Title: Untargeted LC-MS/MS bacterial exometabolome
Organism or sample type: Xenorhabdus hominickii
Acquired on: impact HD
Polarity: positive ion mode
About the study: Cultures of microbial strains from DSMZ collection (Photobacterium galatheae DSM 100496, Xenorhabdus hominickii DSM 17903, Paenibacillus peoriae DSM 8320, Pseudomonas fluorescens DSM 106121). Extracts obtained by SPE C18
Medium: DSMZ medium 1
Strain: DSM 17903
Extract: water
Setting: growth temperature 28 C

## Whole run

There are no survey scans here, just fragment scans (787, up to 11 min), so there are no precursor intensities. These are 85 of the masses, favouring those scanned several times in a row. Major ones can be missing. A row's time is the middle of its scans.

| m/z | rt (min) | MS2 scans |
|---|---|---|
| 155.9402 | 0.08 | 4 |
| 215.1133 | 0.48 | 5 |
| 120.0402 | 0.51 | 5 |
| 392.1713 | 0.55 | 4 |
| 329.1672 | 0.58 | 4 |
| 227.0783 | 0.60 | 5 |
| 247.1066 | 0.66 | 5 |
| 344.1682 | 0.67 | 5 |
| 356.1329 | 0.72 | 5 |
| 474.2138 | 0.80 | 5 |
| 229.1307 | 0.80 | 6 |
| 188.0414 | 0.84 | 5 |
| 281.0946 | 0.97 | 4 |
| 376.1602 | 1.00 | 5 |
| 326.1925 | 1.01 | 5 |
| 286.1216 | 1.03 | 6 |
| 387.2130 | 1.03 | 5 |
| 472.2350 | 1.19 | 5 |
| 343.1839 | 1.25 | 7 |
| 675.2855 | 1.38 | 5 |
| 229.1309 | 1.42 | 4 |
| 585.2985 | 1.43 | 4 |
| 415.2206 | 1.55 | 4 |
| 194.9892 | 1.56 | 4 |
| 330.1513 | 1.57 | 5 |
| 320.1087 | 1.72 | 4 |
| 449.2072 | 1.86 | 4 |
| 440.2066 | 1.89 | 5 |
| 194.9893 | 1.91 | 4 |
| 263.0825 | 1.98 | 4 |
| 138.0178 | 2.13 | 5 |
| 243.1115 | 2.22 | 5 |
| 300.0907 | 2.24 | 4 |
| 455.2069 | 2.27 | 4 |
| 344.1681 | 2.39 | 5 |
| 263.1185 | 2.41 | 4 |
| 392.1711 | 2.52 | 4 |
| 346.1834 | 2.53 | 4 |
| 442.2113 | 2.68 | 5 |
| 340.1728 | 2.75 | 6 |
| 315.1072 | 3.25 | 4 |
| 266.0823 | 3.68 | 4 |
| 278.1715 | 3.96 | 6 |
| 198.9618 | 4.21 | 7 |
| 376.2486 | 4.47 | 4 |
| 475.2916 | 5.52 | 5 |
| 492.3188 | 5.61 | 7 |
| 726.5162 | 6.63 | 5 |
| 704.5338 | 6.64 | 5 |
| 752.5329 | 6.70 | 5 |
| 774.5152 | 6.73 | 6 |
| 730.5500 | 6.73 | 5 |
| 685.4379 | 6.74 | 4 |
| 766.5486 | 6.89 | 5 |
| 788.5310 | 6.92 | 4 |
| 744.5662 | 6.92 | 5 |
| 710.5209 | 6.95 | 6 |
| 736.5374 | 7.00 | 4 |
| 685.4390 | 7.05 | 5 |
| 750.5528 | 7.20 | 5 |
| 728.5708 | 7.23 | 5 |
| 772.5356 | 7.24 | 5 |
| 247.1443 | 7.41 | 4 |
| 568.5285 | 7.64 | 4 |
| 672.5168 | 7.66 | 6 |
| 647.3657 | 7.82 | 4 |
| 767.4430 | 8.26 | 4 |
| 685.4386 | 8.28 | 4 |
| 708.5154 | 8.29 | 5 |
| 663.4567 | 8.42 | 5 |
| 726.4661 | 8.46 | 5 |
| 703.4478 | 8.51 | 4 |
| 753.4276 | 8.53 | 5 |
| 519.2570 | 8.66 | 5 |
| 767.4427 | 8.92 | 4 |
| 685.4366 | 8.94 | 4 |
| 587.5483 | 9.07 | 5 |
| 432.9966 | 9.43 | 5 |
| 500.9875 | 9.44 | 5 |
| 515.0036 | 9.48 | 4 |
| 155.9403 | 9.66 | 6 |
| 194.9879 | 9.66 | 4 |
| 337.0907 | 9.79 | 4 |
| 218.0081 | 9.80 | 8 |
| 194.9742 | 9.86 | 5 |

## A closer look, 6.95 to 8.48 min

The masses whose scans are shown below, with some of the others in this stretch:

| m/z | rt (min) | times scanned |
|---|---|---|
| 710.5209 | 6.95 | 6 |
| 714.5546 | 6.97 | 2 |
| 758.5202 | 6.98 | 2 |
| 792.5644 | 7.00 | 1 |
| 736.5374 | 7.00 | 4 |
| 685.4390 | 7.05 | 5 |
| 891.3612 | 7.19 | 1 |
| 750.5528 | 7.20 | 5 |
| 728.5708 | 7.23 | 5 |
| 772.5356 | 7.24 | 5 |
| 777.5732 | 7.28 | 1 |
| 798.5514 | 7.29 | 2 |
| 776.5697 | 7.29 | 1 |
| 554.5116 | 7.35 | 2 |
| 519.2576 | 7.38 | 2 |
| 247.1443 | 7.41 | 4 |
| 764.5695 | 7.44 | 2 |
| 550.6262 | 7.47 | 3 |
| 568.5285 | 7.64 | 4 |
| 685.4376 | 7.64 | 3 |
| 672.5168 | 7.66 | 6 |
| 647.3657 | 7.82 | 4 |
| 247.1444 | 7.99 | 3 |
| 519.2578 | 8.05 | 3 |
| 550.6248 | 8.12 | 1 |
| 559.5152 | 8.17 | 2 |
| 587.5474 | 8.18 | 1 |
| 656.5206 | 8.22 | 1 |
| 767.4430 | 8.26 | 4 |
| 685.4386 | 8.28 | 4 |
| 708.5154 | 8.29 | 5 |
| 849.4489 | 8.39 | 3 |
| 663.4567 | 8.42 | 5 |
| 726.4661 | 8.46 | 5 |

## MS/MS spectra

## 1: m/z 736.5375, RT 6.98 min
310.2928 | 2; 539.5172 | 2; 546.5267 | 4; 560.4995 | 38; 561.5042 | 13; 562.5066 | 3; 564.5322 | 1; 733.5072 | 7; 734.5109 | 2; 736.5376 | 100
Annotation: Tentative composition C40H75NNaO9+. Another ion of the same compound would help confirm this. (p = 0.76).
Peaks: 560.4995 C34H67NNaO3+; 736.5376 precursor

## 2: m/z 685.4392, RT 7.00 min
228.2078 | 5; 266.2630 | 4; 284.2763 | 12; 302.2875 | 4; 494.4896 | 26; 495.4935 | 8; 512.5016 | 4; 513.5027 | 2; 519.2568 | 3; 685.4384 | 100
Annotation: Tentative composition C42H63NaO4P+. Another ion of the same compound would help confirm this.

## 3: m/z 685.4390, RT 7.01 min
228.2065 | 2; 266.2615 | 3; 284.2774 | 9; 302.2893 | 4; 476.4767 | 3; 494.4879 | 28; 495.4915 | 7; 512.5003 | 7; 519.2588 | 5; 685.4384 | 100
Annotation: Tentative composition C42H63NaO4P+. Another ion of the same compound would help confirm this.

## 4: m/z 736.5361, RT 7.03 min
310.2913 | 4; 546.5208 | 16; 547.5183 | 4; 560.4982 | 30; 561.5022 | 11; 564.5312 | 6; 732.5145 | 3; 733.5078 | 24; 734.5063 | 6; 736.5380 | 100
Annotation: Tentative composition C40H75NNaO9+. Another ion of the same compound would help confirm this. (p = 0.72).
Peaks: 560.4982 C34H67NNaO3+; 736.5380 precursor

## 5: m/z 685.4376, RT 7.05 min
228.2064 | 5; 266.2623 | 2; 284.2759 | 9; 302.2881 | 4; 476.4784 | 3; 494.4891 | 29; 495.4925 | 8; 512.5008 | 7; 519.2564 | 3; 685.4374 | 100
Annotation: Tentative composition C42H63NaO4P+. Another ion of the same compound would help confirm this.

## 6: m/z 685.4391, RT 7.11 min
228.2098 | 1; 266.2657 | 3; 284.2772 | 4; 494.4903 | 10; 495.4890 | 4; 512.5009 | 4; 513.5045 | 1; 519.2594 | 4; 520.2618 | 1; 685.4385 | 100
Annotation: Tentative composition C42H63NaO4P+. Another ion of the same compound would help confirm this.

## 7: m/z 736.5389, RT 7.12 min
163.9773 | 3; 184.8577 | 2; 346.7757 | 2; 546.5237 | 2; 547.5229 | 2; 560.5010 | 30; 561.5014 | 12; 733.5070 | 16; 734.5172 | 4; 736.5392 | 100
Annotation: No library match. Formula candidates: C42H74NO9+ 0.28. Neutral losses: C6H8O6 to 560.5010.

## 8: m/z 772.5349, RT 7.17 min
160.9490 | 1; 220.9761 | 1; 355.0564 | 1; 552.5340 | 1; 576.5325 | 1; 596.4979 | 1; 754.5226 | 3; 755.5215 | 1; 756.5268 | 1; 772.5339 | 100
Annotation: Tentative composition C43H75NNaO9+. (p = 0.68).
Peaks: 552.5340 C35H70NO3+; 754.5226 C43H73NNaO8+ (loss of H2O); 772.5339 precursor

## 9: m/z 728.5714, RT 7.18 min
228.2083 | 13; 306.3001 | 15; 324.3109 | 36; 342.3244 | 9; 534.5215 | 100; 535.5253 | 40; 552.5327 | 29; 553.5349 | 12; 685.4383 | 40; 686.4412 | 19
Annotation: Tentative composition C41H78NO9+. (p = 0.69). Class: Sphingolipids.
Peaks: 534.5215 C35H68NO2+; 552.5327 C35H70NO3+

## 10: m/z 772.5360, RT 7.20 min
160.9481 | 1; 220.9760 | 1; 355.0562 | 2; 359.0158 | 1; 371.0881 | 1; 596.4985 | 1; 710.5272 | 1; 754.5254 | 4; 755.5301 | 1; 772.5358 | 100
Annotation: Tentative composition C43H75NNaO9+. (p = 0.68).
Peaks: 710.5272 C42H73NNaO6+ (loss of CH2O3); 754.5254 C43H73NNaO8+ (loss of H2O); 772.5358 precursor

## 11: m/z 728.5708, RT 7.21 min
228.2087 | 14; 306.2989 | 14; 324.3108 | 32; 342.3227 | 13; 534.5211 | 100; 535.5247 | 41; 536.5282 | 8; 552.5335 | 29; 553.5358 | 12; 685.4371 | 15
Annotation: Tentative composition C41H78NO9+. (p = 0.69).
Peaks: 534.5211 C35H68NO2+; 552.5335 C35H70NO3+

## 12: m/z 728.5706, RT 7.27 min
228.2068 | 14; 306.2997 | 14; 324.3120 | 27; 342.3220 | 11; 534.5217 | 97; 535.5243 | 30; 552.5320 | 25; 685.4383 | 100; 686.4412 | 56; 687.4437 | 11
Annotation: Tentative composition C41H78NO9+. Much of the strong signal is not assigned to this ion.

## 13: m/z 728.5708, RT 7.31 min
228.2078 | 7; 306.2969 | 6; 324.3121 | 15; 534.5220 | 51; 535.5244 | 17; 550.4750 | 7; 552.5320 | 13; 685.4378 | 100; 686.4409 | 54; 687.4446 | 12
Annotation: Tentative composition C41H78NO9+. Much of the strong signal is not assigned to this ion.

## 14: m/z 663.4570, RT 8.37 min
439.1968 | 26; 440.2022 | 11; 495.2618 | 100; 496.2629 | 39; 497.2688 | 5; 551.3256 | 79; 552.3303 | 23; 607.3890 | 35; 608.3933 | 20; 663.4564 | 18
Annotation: Composition C42H64O4P+; not identified further. (p = 0.95).
Peaks: 495.2618 C30H40O4P+; 551.3256 C34H48O4P+; 607.3890 C38H56O4P+ (loss of C4H8); 663.4564 precursor

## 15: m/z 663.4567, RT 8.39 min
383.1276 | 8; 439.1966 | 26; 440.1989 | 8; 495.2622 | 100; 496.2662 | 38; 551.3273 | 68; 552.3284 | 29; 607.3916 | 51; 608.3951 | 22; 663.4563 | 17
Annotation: Composition C42H64O4P+; not identified further. (p = 0.95).
Peaks: 495.2622 C30H40O4P+; 551.3273 C34H48O4P+; 607.3916 C38H56O4P+ (loss of C4H8); 663.4563 precursor

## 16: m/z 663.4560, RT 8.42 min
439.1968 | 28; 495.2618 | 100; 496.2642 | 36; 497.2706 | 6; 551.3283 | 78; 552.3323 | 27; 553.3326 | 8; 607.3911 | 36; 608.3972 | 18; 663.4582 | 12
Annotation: Composition C42H64O4P+; not identified further. (p = 0.95).
Peaks: 495.2618 C30H40O4P+; 551.3283 C34H48O4P+; 607.3911 C38H56O4P+ (loss of C4H8); 663.4582 precursor

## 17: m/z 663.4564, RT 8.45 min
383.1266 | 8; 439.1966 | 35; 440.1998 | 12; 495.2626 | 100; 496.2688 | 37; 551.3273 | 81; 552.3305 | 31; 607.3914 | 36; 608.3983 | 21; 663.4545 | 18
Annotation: Tris(2,4-di-tert-butylphenyl)phosphate, C42H63O4P, [M+H]+, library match (level 2). SMILES CC(C)(C)c1ccc(OP(=O)(Oc2ccc(C(C)(C)C)cc2C(C)(C)C)Oc2ccc(C(C)(C)C)cc2C(C)(C)C)c(C(C)(C)C)c1.
Peaks: 495.2626 C30H40O4P+; 551.3273 C34H48O4P+; 607.3914 C38H56O4P+ (loss of C4H8)

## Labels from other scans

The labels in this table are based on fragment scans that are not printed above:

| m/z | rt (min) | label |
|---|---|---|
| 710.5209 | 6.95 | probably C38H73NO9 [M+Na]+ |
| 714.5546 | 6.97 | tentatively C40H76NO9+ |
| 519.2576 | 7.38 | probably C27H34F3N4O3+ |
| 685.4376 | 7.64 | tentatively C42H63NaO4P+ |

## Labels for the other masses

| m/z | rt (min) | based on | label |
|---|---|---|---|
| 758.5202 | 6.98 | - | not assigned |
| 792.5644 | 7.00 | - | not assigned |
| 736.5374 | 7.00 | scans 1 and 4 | tentatively C40H75NNaO9+ |
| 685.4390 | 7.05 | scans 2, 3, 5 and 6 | tentatively C42H63NaO4P+ |
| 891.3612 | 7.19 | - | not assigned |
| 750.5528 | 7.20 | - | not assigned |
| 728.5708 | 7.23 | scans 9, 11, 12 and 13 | tentatively C41H78NO9+ |
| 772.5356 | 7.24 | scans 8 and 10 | tentatively C43H75NNaO9+ |
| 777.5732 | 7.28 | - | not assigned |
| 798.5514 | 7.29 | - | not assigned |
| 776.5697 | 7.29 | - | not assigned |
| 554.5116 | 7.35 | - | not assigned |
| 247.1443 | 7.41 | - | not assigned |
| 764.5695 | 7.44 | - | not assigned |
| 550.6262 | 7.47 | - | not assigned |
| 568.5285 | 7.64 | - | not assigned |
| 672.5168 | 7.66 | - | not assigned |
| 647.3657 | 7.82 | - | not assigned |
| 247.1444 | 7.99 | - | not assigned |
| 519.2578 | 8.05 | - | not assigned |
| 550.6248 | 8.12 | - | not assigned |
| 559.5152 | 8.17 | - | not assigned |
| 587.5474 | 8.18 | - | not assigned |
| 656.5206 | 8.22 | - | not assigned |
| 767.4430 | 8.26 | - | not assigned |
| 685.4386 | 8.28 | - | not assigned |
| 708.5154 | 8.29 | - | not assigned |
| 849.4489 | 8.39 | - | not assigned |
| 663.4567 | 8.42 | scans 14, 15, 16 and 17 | putatively Tris(2,4-di-tert-butylphenyl)phosphate, C42H63O4P [M+H]+, usually a lab contaminant |
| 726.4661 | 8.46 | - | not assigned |